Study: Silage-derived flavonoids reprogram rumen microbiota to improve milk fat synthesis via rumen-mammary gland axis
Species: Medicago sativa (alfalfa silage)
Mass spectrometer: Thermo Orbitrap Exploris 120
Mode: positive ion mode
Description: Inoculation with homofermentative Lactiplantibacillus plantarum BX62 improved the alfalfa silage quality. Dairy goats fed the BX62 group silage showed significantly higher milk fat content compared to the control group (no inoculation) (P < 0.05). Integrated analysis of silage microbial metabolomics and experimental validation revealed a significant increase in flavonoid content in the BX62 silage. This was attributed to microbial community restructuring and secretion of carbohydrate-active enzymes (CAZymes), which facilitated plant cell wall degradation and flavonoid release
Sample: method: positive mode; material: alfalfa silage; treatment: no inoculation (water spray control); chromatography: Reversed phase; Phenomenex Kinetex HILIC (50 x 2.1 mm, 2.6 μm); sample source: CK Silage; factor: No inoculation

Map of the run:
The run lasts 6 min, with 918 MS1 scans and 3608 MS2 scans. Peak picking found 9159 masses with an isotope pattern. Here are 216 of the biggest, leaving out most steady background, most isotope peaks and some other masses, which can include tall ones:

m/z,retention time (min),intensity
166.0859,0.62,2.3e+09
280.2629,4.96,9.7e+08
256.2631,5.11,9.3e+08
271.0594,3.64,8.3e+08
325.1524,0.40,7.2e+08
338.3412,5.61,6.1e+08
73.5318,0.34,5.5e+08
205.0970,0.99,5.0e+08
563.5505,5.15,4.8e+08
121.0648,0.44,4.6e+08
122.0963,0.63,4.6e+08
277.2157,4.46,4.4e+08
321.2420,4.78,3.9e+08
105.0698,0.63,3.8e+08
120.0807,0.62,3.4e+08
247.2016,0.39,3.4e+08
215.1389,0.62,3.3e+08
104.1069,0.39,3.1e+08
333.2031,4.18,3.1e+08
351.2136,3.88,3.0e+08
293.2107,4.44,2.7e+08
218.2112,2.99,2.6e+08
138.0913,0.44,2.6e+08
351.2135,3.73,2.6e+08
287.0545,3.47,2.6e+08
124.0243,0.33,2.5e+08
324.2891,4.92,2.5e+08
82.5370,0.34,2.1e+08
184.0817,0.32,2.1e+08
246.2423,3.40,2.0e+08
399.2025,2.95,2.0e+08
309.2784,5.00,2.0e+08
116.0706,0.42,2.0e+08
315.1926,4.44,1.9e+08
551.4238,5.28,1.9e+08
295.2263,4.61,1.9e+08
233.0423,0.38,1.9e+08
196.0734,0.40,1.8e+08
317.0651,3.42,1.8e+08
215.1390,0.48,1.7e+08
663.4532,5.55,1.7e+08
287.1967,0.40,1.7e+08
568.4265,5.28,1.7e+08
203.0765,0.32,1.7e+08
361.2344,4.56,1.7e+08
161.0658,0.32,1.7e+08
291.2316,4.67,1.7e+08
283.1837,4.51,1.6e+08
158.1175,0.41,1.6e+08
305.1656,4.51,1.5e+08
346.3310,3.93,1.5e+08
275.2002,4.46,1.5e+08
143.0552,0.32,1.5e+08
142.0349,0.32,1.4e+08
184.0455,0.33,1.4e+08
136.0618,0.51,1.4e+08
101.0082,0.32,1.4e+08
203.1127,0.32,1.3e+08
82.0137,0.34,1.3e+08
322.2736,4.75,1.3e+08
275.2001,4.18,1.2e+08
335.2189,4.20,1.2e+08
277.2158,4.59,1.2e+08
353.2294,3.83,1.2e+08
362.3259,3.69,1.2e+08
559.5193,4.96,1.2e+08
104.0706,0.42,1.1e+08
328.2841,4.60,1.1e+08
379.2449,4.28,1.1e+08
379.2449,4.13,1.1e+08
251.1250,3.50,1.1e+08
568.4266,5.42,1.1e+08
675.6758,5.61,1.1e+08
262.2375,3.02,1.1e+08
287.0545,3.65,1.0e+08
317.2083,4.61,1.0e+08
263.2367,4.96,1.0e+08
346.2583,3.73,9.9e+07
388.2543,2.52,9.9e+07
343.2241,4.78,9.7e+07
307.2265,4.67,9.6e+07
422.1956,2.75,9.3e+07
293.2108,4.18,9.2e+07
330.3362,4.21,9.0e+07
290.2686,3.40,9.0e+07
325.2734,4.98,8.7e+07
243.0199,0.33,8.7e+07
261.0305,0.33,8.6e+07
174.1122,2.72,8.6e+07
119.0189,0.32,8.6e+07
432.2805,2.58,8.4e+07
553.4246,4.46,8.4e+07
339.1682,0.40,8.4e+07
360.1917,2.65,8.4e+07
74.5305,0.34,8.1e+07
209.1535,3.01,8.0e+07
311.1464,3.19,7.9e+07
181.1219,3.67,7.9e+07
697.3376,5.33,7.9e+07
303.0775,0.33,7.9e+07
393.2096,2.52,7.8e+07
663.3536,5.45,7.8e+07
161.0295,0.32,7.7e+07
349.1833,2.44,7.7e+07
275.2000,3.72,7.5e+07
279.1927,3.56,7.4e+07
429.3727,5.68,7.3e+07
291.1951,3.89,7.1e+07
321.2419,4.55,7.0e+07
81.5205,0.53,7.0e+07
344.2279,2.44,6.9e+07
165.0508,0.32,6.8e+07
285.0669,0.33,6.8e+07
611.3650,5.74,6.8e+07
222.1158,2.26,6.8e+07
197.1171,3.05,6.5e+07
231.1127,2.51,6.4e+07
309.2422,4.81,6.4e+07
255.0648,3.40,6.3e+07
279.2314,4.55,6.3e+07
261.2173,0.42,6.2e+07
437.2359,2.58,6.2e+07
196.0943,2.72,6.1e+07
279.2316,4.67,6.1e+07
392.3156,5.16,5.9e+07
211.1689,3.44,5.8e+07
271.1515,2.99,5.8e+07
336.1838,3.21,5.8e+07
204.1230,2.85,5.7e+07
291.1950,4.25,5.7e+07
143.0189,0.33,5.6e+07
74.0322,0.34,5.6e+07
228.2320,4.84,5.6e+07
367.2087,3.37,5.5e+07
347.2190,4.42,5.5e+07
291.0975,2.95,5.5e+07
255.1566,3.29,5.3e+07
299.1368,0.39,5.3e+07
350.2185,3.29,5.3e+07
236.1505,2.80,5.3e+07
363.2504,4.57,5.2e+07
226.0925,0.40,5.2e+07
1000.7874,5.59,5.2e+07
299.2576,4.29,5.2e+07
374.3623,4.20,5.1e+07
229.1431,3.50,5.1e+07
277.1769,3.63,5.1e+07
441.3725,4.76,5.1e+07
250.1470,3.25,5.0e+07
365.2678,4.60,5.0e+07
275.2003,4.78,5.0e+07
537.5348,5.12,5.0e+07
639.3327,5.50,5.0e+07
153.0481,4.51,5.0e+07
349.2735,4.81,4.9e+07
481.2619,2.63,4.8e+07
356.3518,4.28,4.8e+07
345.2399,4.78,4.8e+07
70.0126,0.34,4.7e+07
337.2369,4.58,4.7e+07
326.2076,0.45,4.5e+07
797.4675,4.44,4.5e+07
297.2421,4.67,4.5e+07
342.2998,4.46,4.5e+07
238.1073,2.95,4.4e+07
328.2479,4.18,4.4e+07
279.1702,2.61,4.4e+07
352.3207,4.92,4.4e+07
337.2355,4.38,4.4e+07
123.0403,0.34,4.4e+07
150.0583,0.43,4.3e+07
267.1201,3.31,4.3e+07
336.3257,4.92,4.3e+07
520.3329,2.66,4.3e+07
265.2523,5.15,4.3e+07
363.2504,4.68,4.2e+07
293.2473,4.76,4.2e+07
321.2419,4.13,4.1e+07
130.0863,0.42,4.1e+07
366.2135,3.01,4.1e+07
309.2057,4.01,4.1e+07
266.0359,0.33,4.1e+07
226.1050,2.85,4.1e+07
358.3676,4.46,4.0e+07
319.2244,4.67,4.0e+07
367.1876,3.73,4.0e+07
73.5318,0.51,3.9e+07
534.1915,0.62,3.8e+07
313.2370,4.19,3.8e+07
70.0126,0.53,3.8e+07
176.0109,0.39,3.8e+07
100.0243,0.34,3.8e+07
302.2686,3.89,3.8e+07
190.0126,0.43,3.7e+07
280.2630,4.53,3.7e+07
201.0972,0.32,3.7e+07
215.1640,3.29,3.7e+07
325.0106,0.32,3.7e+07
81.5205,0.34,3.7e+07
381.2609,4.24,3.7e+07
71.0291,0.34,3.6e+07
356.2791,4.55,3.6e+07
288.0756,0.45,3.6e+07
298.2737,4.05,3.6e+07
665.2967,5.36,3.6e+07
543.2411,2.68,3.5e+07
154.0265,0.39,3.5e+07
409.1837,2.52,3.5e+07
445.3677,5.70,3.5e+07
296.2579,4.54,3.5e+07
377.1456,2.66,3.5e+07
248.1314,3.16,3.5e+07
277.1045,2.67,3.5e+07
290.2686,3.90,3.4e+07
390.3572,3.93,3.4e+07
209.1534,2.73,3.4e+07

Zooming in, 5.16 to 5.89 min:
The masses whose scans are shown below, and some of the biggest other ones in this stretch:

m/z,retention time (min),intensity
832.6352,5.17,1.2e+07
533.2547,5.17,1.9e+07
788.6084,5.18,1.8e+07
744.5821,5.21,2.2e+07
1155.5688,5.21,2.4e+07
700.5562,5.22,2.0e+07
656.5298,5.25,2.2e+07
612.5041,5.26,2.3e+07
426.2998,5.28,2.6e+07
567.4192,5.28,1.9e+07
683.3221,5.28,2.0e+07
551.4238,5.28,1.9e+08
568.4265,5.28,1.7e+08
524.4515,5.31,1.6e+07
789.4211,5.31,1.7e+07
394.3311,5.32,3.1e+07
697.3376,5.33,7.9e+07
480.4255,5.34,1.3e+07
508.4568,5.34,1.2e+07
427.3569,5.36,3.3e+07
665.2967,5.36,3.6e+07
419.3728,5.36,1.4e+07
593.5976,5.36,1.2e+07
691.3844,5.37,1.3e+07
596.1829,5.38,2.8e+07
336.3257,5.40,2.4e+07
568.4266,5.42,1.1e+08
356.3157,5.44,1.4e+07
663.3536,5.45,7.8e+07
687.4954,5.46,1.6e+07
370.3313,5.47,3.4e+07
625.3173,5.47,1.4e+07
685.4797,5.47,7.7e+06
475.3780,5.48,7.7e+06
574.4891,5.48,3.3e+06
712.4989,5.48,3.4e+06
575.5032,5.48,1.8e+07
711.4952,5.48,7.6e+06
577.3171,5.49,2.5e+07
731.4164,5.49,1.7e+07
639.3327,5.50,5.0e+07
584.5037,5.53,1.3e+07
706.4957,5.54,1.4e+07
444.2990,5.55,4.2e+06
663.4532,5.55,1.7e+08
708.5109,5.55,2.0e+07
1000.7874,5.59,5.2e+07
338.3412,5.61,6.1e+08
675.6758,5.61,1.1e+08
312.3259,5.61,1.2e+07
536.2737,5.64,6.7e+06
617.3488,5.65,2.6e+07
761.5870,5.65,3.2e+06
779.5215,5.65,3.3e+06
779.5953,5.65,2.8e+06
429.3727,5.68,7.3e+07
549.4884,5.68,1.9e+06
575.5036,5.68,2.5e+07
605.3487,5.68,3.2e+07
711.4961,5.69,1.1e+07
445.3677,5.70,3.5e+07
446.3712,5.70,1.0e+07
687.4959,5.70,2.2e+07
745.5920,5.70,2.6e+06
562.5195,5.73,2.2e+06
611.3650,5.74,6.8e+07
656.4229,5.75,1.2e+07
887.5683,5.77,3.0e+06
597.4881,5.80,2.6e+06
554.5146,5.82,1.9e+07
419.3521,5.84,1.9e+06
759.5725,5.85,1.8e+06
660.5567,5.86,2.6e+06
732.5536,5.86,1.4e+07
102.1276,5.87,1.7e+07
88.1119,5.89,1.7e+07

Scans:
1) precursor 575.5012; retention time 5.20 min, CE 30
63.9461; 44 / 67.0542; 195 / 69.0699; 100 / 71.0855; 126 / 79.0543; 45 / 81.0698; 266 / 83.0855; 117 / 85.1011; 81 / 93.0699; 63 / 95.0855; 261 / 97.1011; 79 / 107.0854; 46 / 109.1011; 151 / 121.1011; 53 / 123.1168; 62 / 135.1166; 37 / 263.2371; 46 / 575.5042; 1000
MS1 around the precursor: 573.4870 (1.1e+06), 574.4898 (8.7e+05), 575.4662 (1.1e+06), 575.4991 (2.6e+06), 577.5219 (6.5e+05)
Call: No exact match. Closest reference: DG 34:1 ([M+H-H2O]+ 577.5190), shifted by -2.0157 (-H2). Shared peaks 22, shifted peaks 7. Ion formula C37H67O4+. The formula is firmer than the structure.
Assigned peaks: 67.0542: C5H7+ | 69.0699: C5H9+ | 71.0855: C5H11+ | 79.0543: C6H7+ | 81.0698: C6H9+ | 83.0855: C6H11+ | 85.1011: C6H13+ | 93.0699: C7H9+ | 95.0855: C7H11+ | 97.1011: C7H13+ | 107.0854: C8H11+ | 109.1011: C8H13+ | 121.1011: C9H13+ | 123.1168: C9H15+ | 135.1166: C10H15+ | 263.2371: C18H31O+ | 575.5042: C37H67O4+ (precursor)

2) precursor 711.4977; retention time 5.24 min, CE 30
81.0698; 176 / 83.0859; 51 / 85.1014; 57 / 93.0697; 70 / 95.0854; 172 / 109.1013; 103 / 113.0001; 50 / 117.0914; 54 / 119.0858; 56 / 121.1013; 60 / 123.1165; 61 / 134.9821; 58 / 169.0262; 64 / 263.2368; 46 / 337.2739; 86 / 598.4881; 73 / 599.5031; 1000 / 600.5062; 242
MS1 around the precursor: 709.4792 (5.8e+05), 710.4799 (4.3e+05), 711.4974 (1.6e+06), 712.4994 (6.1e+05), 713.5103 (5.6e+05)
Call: Likely CCCCCC=CCC=CCCCCCCCC(=O)OCC(COP(=O)(O)OC)OC(=O)CCCCCCCC=CCC=CCCCCC or a close isomer (C40H71O8P, [M+H]+). (p = 0.75).
Chance of each structure for C40H71O8P [M+H]+: CCCCCC=CCC=CCCCCCCCC(=O)OCC(COP(=O)(O)OC)OC(=O)CCCCCCCC=CCC=CCCCCC 21% | other 79%
Assigned peaks: 81.0698: C6H9+ | 83.0859: C6H11+ | 85.1014: C6H13+ | 93.0697: C7H9+ | 95.0854: C7H11+ | 109.1013: C8H13+ | 113.0001: CH6O4P+ | 117.0914: C6H13O2+ | 119.0858: C9H11+ | 121.1013: C9H13+ | 123.1165: C9H15+ | 169.0262: C4H10O5P+ | 263.2368: C18H31O+ | 337.2739: C21H37O3+ | 599.5031: C39H67O4+

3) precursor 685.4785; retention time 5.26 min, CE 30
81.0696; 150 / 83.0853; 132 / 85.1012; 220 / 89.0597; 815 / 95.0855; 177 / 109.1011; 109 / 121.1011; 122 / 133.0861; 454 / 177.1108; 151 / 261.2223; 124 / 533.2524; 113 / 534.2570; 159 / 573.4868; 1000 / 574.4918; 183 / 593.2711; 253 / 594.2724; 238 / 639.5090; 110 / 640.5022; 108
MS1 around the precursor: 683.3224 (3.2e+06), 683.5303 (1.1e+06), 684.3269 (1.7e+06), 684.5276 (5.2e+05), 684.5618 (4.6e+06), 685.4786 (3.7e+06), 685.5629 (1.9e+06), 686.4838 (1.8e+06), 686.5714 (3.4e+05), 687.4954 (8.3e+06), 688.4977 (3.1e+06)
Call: Likely CCC=CCC=CCC=CCCCCCCCC(=O)OC(COC(=O)CCCCCCCCCCCCCCC)COP(=O)(O)OC or a close isomer (C38H69O8P, [M+H]+). This scan alone may not settle the call. (p = 0.86).
Chance of each structure for C38H69O8P [M+H]+: CCC=CCC=CCC=CCCCCCCCC(=O)OC(COC(=O)CCCCCCCCCCCCCCC)COP(=O)(O)OC 43% | other 57%
Assigned peaks: 81.0696: C6H9+ | 83.0853: C6H11+ | 85.1012: C6H13+ | 95.0855: C7H11+ | 109.1011: C8H13+ | 121.1011: C9H13+ | 261.2223: C18H29O+ | 573.4868: C37H65O4+

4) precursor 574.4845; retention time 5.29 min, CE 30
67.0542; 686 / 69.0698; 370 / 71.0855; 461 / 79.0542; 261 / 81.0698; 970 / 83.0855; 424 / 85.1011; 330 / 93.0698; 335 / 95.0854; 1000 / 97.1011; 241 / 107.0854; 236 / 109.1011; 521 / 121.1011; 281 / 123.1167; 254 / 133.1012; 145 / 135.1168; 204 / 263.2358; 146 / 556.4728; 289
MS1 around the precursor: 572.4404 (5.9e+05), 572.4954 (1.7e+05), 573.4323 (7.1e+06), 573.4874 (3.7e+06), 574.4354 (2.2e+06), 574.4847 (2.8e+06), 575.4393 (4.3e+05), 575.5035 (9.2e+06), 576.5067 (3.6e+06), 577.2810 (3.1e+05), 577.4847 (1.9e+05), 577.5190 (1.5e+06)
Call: C36H64NO4+ fits the precursor's mass; [M+H]+ of C36H63NO4. Structure not assigned.
Assigned peaks: 67.0542: C5H7+ | 69.0698: C5H9+ | 71.0855: C5H11+ | 79.0542: C6H7+ | 81.0698: C6H9+ | 83.0855: C6H11+ | 85.1011: C6H13+ | 93.0698: C7H9+ | 95.0854: C7H11+ | 97.1011: C7H13+ | 107.0854: C8H11+ | 109.1011: C8H13+ | 121.1011: C9H13+ | 123.1167: C9H15+ | 133.1012: C10H13+ | 135.1168: C10H15+ | 263.2358: C18H31O+ | 556.4728: C36H62NO3+

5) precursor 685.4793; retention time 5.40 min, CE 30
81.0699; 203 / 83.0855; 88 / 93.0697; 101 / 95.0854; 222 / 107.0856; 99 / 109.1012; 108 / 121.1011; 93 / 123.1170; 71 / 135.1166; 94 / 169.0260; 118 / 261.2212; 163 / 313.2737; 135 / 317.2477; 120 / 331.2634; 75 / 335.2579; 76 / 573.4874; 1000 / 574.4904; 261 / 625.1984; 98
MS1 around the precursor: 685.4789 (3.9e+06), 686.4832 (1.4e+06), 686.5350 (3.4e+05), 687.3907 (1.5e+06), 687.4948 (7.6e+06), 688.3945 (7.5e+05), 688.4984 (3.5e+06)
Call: [M+H]+ of C38H69O8P; a weak lead is CCC=CCC=CCC=CCCCCCCCC(=O)OC(COC(=O)CCCCCCCCCCCCCCC)COP(=O)(O)OC or something close to it. (p = 0.55). Class: Glycerophospholipids.
Assigned peaks: 81.0699: C6H9+ | 83.0855: C6H11+ | 93.0697: C7H9+ | 95.0854: C7H11+ | 107.0856: C8H11+ | 109.1012: C8H13+ | 121.1011: C9H13+ | 123.1170: C9H15+ | 135.1166: C10H15+ | 169.0260: C4H10O5P+ | 261.2212: C18H29O+ | 313.2737: C19H37O3+ | 317.2477: C21H33O2+ | 331.2634: C22H35O2+ | 335.2579: C21H35O3+ | 573.4874: C37H65O4+

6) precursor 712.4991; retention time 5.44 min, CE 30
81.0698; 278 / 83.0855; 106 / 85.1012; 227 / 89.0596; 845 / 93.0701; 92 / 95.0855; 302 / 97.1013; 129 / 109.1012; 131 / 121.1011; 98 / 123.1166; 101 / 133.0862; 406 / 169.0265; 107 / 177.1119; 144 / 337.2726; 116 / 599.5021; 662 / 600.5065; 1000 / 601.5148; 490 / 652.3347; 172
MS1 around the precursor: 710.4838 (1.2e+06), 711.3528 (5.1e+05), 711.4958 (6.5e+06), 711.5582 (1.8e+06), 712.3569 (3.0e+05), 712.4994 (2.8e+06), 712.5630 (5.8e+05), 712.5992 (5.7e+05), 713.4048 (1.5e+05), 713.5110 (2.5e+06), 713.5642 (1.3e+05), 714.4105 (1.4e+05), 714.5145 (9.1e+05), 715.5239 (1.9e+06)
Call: Likely formula C40H71O8P ([M+H]+, ion C40H72O8P+). What was isolated is the M+1 isotope of that ion. (p = 0.71)

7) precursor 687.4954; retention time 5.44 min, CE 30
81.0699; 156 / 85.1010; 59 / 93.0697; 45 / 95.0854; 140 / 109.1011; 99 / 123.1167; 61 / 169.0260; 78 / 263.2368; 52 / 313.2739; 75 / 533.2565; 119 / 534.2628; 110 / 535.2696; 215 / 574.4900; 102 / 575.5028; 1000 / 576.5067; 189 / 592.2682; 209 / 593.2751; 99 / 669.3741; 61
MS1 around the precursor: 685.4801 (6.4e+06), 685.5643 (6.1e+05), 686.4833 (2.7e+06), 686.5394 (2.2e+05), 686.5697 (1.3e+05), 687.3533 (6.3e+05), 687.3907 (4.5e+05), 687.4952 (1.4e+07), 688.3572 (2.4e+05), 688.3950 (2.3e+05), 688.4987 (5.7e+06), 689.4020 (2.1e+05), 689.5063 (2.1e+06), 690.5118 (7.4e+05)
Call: Likely formula C38H71O8P ([M+H]+, ion C38H72O8P+). (p = 0.99). Class: Glycerophospholipids.
Chance of each structure for C38H71O8P [M+H]+: CCCCCC=CCC=CCCCCCCCC(=O)OC(COC(=O)CCCCCCCCCCCCCCC)COP(=O)(O)OC 19% | CCCCCCCC=CCCCCCCCC(=O)OCC(COP(=O)(O)OC)OC(=O)CCCCCCCC=CCCCCCCC 8% | other 73%
Assigned peaks: 81.0699: C6H9+ | 85.1010: C6H13+ | 93.0697: C7H9+ | 95.0854: C7H11+ | 109.1011: C8H13+ | 123.1167: C9H15+ | 169.0260: C4H10O5P+ | 263.2368: C18H31O+ | 313.2739: C19H37O3+ | 575.5028: C37H67O4+

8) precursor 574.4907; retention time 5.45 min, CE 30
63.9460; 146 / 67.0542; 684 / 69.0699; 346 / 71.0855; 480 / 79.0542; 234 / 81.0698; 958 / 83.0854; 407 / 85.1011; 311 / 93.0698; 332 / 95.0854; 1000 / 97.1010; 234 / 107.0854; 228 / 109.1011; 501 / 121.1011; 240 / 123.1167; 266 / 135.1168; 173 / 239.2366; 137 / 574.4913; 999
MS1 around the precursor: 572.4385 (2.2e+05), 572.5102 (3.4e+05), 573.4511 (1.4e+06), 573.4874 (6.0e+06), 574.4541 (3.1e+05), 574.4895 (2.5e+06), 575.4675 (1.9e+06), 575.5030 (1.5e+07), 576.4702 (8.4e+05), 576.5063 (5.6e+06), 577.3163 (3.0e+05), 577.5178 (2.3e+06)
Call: Fragments with one fitting formula: 135.1168 C10H15+, 123.1167 C9H15+, 121.1011 C9H13+, 109.1011 C8H13+, 107.0854 C8H11+, 97.1010 C7H13+, 95.0854 C7H11+, 93.0698 C7H9+, 85.1011 C6H13+, 83.0854 C6H11+, 81.0698 C6H9+, 79.0542 C6H7+, 71.0855 C5H11+, 69.0699 C5H9+, 67.0542 C5H7+.

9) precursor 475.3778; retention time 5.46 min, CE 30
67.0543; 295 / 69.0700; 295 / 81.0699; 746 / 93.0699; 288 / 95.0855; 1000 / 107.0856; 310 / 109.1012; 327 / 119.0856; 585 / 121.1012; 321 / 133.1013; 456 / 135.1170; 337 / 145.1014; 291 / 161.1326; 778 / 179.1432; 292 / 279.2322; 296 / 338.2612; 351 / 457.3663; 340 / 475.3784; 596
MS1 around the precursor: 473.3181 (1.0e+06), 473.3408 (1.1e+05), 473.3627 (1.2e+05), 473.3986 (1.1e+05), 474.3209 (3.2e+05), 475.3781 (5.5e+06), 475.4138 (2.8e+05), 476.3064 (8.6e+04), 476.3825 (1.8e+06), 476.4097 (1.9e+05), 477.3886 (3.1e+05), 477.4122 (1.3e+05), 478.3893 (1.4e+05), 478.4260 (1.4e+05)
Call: Ion formula probably C30H51O4+.
Assigned peaks: 67.0543: C5H7+ | 69.0700: C5H9+ | 81.0699: C6H9+ | 93.0699: C7H9+ | 95.0855: C7H11+ | 107.0856: C8H11+ | 109.1012: C8H13+ | 119.0856: C9H11+ | 121.1012: C9H13+ | 133.1013: C10H13+ | 135.1170: C10H15+ | 145.1014: C11H13+ | 161.1326: C12H17+ | 179.1432: C12H19O+ | 279.2322: C18H31O2+ | 457.3663: C30H49O3+ | 475.3784: C30H51O4+ (precursor)

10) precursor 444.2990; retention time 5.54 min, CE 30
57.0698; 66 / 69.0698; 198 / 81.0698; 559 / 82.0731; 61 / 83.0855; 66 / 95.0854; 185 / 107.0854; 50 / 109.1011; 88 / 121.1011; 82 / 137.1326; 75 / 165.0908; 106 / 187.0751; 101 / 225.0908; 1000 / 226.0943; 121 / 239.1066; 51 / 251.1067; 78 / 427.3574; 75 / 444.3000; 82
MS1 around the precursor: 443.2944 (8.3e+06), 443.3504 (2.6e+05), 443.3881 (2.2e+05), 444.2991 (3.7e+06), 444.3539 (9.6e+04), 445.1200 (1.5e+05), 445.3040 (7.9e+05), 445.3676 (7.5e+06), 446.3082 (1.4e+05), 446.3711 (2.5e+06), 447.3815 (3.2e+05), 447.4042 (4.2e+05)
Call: Likely formula C31H40O3 ([M+H-H2O]+, ion C31H39O2+). What was isolated is the M+1 isotope of that ion. (p = 0.77)

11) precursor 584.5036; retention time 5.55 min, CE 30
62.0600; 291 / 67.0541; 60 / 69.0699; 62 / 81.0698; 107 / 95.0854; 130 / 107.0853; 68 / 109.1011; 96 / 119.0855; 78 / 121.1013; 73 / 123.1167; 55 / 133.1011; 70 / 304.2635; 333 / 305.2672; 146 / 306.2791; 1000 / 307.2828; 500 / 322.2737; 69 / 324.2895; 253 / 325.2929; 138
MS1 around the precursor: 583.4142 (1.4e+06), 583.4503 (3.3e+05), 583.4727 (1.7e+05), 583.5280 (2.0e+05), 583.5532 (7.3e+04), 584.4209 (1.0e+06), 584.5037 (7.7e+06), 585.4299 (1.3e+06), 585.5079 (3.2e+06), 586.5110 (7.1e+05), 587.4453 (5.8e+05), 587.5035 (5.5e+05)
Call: Ion formula probably C38H66NO3+. (p = 0.71).
Chance of each structure for C38H65NO3 [M+H]+: CCC=CCC=CCC=CCCCCCCCC(=O)OCCNC(=O)CCCCCCCC=CCC=CCCCCC (in silico) 10% | CCC=CCC=CCC=CCCCCCCCC(=O)N(CCO)C(=O)CCCCCCCC=CCC=CCCCCC (in silico) 5% | other 85%
Assigned peaks: 62.0600: C2H8NO+ | 67.0541: C5H7+ | 69.0699: C5H9+ | 81.0698: C6H9+ | 95.0854: C7H11+ | 107.0853: C8H11+ | 109.1011: C8H13+ | 119.0855: C9H11+ | 121.1013: C9H13+ | 123.1167: C9H15+ | 133.1011: C10H13+ | 304.2635: C20H34NO+ | 306.2791: C20H36NO+ | 322.2737: C20H36NO2+ | 324.2895: C20H38NO2+

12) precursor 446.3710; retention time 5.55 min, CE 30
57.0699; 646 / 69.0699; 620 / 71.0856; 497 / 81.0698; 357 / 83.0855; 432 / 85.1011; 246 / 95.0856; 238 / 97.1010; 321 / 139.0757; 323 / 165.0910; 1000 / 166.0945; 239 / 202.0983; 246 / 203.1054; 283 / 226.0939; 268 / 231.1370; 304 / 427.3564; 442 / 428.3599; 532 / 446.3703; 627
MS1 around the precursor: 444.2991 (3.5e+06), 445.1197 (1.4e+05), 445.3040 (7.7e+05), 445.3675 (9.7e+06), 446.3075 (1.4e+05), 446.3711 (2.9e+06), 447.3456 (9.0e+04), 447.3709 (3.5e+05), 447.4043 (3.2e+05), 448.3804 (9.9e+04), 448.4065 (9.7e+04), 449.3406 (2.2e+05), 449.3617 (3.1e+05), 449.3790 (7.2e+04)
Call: Ion formula probably C29H49O3+. What was isolated is the M+1 isotope of that ion. (p = 0.89)

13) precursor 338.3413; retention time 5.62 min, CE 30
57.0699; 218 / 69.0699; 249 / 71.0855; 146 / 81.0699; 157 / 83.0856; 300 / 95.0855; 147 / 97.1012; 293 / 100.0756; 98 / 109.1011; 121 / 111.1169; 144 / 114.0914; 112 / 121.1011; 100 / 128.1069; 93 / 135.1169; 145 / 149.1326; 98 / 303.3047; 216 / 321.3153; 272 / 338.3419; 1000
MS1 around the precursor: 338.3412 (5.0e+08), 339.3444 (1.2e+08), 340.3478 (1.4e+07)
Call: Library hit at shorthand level: FA 22:1 amide | C22H43NO | [M+H]+.
Assigned peaks: 57.0699: C4H9+ | 69.0699: C5H9+ | 71.0855: C5H11+ | 81.0699: C6H9+ | 83.0856: C6H11+ | 95.0855: C7H11+ | 97.1012: C7H13+ | 100.0756: C5H10NO+ | 109.1011: C8H13+ | 111.1169: C8H15+ | 114.0914: C6H12NO+ | 121.1011: C9H13+ | 128.1069: C7H14NO+ | 135.1169: C10H15+ | 149.1326: C11H17+ | 303.3047: C22H39+ | 321.3153: C22H41O+ | 338.3419: C22H44NO+ (precursor)

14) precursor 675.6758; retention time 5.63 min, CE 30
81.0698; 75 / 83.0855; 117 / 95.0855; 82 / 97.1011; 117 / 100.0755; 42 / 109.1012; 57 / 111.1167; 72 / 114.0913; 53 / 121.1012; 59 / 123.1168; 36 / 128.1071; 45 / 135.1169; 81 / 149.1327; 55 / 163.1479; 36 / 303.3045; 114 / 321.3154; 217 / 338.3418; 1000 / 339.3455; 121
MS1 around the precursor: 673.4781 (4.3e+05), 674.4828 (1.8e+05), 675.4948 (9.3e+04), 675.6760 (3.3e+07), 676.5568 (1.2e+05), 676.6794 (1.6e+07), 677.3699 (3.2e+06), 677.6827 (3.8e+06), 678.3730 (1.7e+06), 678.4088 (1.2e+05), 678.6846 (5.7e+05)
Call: Comes out with scan 13, and together they fit one molecule, C22H43NO, as [M+H]+ there and [2M+H]+ here. That would make the ion C44H87N2O2+.
Assigned peaks: 81.0698: C6H9+ | 83.0855: C6H11+ | 95.0855: C7H11+ | 97.1011: C7H13+ | 100.0755: C5H10NO+ | 109.1012: C8H13+ | 111.1167: C8H15+ | 114.0913: C6H12NO+ | 121.1012: C9H13+ | 128.1071: C7H14NO+ | 135.1169: C10H15+ | 149.1327: C11H17+ | 303.3045: C22H39+ | 321.3154: C22H41O+ | 338.3418: C22H44NO+

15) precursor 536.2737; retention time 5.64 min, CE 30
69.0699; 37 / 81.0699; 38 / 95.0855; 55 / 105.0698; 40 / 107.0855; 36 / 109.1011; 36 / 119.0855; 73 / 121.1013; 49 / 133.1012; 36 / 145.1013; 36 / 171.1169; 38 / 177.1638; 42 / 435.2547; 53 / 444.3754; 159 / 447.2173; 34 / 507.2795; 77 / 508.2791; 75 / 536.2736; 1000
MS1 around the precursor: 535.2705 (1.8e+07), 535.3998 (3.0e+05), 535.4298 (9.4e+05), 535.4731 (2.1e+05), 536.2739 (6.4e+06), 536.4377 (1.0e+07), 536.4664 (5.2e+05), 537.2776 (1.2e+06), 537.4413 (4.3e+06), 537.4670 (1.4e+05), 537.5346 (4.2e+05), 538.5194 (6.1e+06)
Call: Mass differences fit CO to 508.2791. Fragments with one fitting formula: 171.1169 C13H15+, 145.1013 C11H13+, 133.1012 C10H13+, 121.1013 C9H13+, 119.0855 C9H11+, 109.1011 C8H13+, 107.0855 C8H11+, 105.0698 C8H9+, 95.0855 C7H11+, 81.0699 C6H9+, 69.0699 C5H9+. The spectrum may be mixed.

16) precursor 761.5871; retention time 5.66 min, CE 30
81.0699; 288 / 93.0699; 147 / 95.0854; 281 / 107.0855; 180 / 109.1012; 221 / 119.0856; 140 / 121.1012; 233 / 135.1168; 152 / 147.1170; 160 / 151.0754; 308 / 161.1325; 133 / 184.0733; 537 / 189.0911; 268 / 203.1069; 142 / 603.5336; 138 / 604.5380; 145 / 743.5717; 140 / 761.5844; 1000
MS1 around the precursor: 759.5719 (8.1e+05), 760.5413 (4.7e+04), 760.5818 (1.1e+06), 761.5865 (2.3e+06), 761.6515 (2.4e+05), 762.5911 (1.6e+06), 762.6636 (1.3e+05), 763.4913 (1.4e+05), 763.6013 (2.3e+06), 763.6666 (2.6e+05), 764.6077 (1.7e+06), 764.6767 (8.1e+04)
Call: Ion formula probably C42H83NO8P+. (p = 0.71) Class: Glycerophospholipids. What was isolated is the M+1 isotope of that ion.

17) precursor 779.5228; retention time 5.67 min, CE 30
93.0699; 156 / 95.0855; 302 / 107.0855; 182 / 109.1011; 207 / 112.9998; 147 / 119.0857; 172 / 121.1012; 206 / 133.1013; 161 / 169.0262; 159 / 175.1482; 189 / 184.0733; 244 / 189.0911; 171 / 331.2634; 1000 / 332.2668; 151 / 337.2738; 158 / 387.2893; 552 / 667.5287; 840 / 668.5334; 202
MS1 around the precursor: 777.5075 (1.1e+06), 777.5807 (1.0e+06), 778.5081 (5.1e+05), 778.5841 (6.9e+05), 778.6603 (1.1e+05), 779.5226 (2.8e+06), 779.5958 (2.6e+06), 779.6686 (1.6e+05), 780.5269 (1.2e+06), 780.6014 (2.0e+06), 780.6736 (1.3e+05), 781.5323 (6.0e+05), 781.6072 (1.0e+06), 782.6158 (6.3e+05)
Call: Fragments with one fitting formula: 133.1013 C10H13+, 121.1012 C9H13+, 119.0857 C9H11+, 109.1011 C8H13+, 107.0855 C8H11+, 95.0855 C7H11+, 93.0699 C7H9+. The spectrum may be mixed.

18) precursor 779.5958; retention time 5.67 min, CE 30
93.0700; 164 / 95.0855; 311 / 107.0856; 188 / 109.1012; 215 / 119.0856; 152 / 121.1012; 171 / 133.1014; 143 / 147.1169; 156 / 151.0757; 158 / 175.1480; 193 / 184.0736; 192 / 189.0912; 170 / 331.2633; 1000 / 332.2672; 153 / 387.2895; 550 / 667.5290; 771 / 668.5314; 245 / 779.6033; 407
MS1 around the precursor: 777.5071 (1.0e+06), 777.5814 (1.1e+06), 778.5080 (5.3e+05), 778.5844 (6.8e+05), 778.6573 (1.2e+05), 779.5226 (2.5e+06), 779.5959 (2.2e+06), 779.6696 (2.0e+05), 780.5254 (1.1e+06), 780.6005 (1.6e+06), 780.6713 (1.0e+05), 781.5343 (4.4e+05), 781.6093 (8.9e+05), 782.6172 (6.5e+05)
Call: Fragments with one fitting formula: 151.0757 C9H11O2+, 147.1169 C11H15+, 133.1014 C10H13+, 121.1012 C9H13+, 119.0856 C9H11+, 109.1012 C8H13+, 107.0856 C8H11+, 95.0855 C7H11+, 93.0700 C7H9+. The spectrum may be mixed.

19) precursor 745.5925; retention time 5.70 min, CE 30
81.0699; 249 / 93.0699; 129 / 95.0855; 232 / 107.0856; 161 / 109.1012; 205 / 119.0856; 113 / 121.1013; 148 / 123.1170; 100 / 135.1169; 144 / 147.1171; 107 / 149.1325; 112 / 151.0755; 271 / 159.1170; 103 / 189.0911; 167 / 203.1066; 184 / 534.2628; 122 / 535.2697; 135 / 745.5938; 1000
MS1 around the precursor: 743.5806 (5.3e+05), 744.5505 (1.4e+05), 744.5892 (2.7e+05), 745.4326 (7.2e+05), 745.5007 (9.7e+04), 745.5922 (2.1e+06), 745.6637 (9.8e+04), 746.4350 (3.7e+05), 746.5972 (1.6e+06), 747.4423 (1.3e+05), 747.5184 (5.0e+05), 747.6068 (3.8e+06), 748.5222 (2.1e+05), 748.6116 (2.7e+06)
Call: Formula candidates: C53H77O2+ 0.50; C41H81N2O9+ 0.21. Top candidate: [M+H]+ of C53H76O2. If C53H77O2+: peaks explained: 203.1066 C13H15O2+, 189.0911 C12H13O2+, 159.1170 C12H15+, 151.0755 C9H11O2+, 149.1325 C11H17+, 147.1171 C11H15+, 135.1169 C10H15+, 123.1170 C9H15+, 121.1013 C9H13+, 119.0856 C9H11+, 109.1012 C8H13+, 107.0856 C8H11+, 95.0855 C7H11+, 93.0699 C7H9+, 81.0699 C6H9+.

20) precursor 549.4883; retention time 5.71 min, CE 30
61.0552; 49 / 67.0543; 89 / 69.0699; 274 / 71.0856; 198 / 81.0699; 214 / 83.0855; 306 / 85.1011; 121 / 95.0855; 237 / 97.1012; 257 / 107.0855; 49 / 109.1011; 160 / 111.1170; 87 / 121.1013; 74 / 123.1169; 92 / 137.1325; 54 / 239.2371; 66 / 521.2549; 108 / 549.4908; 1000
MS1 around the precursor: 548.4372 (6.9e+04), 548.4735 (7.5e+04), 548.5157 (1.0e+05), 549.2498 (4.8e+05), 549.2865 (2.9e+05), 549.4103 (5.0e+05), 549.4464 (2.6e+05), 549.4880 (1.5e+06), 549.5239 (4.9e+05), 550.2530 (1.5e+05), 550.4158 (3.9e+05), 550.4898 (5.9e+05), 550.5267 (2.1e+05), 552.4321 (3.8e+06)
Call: The ion is C35H65O4+. This scan alone may not settle the call. (p = 0.97) The spectrum may be mixed.
Assigned peaks: 67.0543: C5H7+ | 69.0699: C5H9+ | 71.0856: C5H11+ | 81.0699: C6H9+ | 83.0855: C6H11+ | 85.1011: C6H13+ | 95.0855: C7H11+ | 97.1012: C7H13+ | 107.0855: C8H11+ | 109.1011: C8H13+ | 111.1170: C8H15+ | 121.1013: C9H13+ | 123.1169: C9H15+ | 137.1325: C10H17+ | 239.2371: C16H31O+ | 549.4908: C35H65O4+ (precursor)

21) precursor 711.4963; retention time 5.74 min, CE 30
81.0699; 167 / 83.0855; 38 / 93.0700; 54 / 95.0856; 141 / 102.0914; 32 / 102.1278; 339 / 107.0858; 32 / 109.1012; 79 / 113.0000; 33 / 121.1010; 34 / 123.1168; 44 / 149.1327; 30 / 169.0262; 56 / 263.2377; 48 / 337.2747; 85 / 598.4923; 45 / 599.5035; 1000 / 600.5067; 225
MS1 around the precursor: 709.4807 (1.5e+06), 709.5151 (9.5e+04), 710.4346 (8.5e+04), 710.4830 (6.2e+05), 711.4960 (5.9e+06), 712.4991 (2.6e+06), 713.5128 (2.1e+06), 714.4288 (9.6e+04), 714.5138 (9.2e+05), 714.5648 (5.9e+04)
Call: Likely CCCCCC=CCC=CCCCCCCCC(=O)OCC(COP(=O)(O)OC)OC(=O)CCCCCCCC=CCC=CCCCCC or a close isomer (C40H71O8P, [M+H]+). (p = 0.73).
Chance of each structure for C40H71O8P [M+H]+: CCCCCC=CCC=CCCCCCCCC(=O)OCC(COP(=O)(O)OC)OC(=O)CCCCCCCC=CCC=CCCCCC 21% | other 79%
Assigned peaks: 81.0699: C6H9+ | 93.0700: C7H9+ | 95.0856: C7H11+ | 109.1012: C8H13+ | 123.1168: C9H15+ | 169.0262: C4H10O5P+ | 263.2377: C18H31O+ | 337.2747: C21H37O3+ | 599.5035: C39H67O4+

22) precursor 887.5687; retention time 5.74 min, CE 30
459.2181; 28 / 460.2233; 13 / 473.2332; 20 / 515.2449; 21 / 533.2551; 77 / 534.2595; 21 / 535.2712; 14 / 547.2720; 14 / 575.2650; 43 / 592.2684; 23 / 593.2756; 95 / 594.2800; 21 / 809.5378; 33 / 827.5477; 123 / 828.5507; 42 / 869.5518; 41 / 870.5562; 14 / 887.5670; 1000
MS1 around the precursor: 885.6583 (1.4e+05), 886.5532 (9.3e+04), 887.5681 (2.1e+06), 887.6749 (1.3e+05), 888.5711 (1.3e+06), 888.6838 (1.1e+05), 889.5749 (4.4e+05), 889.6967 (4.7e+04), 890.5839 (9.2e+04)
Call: Ion formula probably C55H75N4O6+. (p = 0.69).
Assigned peaks: 533.2551: C33H33N4O3+ | 535.2712: C33H35N4O3+ | 575.2650: C35H35N4O4+ | 592.2684: C37H38NO6+ | 593.2756: C35H37N4O5+ | 809.5378: C53H69N4O3+ | 827.5477: C53H71N4O4+ | 887.5670: C55H75N4O6+ (precursor)

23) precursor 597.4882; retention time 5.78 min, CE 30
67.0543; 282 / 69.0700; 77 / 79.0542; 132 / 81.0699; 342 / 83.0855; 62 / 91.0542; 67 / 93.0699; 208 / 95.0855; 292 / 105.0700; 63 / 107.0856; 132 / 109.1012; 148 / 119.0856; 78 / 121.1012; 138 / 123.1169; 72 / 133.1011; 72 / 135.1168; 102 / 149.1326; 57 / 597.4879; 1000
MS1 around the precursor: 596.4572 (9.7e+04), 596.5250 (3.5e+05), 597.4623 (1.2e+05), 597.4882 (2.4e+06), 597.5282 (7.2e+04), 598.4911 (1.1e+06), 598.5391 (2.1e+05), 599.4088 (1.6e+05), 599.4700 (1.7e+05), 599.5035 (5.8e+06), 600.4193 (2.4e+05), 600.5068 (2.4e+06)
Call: Ion formula probably C39H65O4+.
Assigned peaks: 67.0543: C5H7+ | 69.0700: C5H9+ | 79.0542: C6H7+ | 81.0699: C6H9+ | 83.0855: C6H11+ | 91.0542: C7H7+ | 93.0699: C7H9+ | 95.0855: C7H11+ | 105.0700: C8H9+ | 107.0856: C8H11+ | 109.1012: C8H13+ | 119.0856: C9H11+ | 121.1012: C9H13+ | 123.1169: C9H15+ | 133.1011: C10H13+ | 135.1168: C10H15+ | 149.1326: C11H17+ | 597.4879: C39H65O4+ (precursor)

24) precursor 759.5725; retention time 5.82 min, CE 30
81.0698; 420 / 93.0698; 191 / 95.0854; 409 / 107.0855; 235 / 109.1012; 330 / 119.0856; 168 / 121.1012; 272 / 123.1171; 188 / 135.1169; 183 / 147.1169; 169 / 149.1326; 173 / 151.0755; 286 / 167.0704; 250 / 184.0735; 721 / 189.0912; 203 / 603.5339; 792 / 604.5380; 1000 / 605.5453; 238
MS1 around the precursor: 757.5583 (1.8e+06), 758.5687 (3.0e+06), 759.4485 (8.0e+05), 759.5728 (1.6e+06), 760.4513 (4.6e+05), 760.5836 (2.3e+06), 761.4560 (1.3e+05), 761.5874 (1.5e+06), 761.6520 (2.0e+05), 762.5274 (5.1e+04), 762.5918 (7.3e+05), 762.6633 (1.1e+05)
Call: Likely formula C42H80NO8P ([M+H]+, ion C42H81NO8P+). (p = 0.74) Class: Glycerophospholipids. What was isolated is the M+1 isotope of that ion.

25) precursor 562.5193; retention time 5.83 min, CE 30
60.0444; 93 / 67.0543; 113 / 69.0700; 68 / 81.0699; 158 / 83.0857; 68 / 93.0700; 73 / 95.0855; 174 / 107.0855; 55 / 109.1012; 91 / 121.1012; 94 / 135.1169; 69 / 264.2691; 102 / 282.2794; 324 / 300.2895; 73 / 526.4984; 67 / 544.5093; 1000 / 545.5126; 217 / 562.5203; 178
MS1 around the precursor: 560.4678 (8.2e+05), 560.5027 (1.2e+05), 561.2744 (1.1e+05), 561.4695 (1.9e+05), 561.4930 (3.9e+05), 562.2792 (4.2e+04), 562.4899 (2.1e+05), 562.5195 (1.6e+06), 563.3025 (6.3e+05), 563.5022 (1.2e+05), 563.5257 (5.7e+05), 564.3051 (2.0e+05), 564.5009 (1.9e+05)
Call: [M+H]+ of Cer 36:3;O2, C36H67NO3. (p = 0.91).
Assigned peaks: 60.0444: C2H6NO+ | 67.0543: C5H7+ | 69.0700: C5H9+ | 81.0699: C6H9+ | 83.0857: C6H11+ | 93.0700: C7H9+ | 95.0855: C7H11+ | 107.0855: C8H11+ | 109.1012: C8H13+ | 121.1012: C9H13+ | 135.1169: C10H15+ | 264.2691: C18H34N+ | 282.2794: C18H36NO+ | 300.2895: C18H38NO2+ | 526.4984: C36H64NO+ | 544.5093: C36H66NO2+ | 562.5203: C36H68NO3+ (precursor)

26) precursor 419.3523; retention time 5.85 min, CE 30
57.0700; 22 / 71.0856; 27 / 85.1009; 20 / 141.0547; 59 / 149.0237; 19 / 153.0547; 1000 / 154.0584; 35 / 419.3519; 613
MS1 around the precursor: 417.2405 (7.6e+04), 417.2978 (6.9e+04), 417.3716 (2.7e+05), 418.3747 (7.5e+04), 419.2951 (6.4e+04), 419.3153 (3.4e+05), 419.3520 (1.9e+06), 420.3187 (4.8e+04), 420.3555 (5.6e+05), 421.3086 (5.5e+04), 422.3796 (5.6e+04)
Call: Likely formula C27H46O3 ([M+H]+, ion C27H47O3+). (p = 0.91).
Chance of each structure for C27H46O3 [M+H]+: CCCCCCCCCCCCCCCCCCCCC1=CC(=O)C=C(OC)C1=O (in silico) 8% | COc1c(O)cc(O)cc1CCC(C)CCCC(C)CCCC(C)CCC=C(C)C 4% | other 88%
Assigned peaks: 141.0547: C7H9O3+ | 153.0547: C8H9O3+ | 419.3519: C27H47O3+ (precursor)

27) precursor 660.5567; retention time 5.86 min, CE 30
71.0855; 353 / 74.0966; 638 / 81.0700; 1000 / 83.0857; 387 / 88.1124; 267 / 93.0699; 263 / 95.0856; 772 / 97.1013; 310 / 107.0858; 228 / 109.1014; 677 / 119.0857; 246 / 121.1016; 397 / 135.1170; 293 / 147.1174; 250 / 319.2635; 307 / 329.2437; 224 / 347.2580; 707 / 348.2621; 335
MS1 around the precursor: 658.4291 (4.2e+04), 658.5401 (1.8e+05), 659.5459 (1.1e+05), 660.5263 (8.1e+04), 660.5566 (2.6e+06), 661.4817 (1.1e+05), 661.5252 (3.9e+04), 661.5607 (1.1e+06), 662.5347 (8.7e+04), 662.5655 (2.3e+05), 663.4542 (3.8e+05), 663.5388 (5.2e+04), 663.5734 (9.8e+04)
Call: Ion formula probably C41H74NO5+. (p = 0.56).
Assigned peaks: 71.0855: C5H11+ | 74.0966: C4H12N+ | 81.0700: C6H9+ | 83.0857: C6H11+ | 88.1124: C5H14N+ | 93.0699: C7H9+ | 95.0856: C7H11+ | 97.1013: C7H13+ | 107.0858: C8H11+ | 109.1014: C8H13+ | 119.0857: C9H11+ | 121.1016: C9H13+ | 135.1170: C10H15+ | 147.1174: C11H15+ | 319.2635: C21H35O2+ | 347.2580: C22H35O3+

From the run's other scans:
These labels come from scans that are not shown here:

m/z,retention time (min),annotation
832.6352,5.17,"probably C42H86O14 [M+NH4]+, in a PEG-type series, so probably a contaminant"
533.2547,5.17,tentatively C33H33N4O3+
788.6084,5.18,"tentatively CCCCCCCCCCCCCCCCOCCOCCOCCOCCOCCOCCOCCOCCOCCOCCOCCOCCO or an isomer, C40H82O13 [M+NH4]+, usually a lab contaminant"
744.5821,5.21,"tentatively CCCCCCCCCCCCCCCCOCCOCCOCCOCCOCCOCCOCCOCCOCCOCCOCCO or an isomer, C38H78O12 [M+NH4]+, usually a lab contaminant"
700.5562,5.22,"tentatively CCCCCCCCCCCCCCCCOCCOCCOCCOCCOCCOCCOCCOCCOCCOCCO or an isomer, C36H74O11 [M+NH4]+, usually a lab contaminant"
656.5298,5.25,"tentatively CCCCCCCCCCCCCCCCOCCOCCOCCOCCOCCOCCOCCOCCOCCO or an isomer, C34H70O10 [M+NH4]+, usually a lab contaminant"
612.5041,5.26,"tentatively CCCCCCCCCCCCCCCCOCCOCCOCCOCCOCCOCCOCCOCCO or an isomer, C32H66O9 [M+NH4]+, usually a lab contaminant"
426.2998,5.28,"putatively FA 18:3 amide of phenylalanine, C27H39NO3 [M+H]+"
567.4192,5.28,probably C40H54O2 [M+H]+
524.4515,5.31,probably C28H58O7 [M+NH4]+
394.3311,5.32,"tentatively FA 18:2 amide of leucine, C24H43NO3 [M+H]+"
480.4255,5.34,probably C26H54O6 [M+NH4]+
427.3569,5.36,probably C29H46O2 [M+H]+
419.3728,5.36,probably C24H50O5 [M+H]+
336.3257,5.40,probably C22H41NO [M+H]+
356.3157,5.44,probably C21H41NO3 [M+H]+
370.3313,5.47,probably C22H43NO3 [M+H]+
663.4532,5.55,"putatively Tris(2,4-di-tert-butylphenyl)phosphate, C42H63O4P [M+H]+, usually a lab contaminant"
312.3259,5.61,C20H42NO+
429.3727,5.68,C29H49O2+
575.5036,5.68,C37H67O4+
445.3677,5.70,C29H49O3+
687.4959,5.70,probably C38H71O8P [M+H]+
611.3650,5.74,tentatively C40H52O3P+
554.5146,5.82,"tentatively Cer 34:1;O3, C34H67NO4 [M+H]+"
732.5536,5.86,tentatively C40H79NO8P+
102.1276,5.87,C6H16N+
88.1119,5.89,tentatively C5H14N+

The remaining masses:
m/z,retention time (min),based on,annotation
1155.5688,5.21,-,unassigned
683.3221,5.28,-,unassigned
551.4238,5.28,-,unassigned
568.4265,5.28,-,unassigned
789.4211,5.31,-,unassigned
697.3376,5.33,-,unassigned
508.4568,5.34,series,"likely a PEG-type polymer or detergent, one of a series 44.026 Da apart in neutral mass"
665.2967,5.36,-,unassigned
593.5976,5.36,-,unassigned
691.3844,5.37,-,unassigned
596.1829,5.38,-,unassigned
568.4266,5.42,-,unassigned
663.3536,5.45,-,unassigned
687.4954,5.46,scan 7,probably C38H71O8P [M+H]+
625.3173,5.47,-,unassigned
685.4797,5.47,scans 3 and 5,"likely CCC=CCC=CCC=CCCCCCCCC(=O)OC(COC(=O)CCCCCCCCCCCCCCC)COP(=O)(O)OC or an isomer, C38H69O8P [M+H]+"
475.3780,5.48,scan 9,tentatively C30H51O4+
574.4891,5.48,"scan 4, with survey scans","probably an isotope peak of 573.4876, and not the ion that its scan alone suggests"
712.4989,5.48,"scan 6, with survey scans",probably an isotope peak of 711.4952
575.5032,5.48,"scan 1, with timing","C37H67O4+, probably an in-source fragment of the molecule that gives 687.4954 (C38H71O8P)"
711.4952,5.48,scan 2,"likely CCCCCC=CCC=CCCCCCCCC(=O)OCC(COP(=O)(O)OC)OC(=O)CCCCCCCC=CCC=CCCCCC or an isomer, C40H71O8P [M+H]+"
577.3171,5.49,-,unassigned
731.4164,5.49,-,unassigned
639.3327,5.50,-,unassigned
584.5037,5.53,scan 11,tentatively C38H66NO3+
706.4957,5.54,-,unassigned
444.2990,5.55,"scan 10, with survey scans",probably an isotope peak of 443.2944
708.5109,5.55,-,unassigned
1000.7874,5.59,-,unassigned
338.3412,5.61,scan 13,"putatively FA 22:1 amide, C22H43NO [M+H]+, usually a lab contaminant"
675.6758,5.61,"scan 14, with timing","probably [2M+H]+ of the molecule that gives 338.3412 (putatively FA 22:1 amide), usually a lab contaminant"
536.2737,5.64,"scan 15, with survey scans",probably an isotope peak of 535.2704
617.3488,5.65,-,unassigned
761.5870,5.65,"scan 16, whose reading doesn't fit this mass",unassigned
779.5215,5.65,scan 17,unassigned
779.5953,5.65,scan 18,unassigned
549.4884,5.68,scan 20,probably C35H65O4+ (the spectrum may be mixed)
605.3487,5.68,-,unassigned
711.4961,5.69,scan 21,"likely CCCCCC=CCC=CCCCCCCCC(=O)OCC(COP(=O)(O)OC)OC(=O)CCCCCCCC=CCC=CCCCCC or an isomer, C40H71O8P [M+H]+"
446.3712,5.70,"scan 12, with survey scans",probably an isotope peak of 445.3677
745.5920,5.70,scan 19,unassigned
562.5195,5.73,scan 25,"Cer 36:3;O2, C36H67NO3 [M+H]+"
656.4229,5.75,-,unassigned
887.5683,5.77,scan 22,tentatively C55H75N4O6+
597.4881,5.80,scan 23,tentatively C39H65O4+
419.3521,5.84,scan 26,probably C27H46O3 [M+H]+
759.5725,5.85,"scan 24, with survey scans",probably an isotope peak of 758.5688
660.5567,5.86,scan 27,tentatively C41H74NO5+

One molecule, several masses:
- At 5.46 min, 2 masses probably come from one molecule, C38H71O8P: 687.4954 [M+H]+ and 575.5032 fragment.
- At 5.61 min, 2 masses probably come from one molecule, putatively FA 22:1 amide (C22H43NO), usually a lab contaminant: 338.3412 [M+H]+ and 675.6758 [2M+H]+.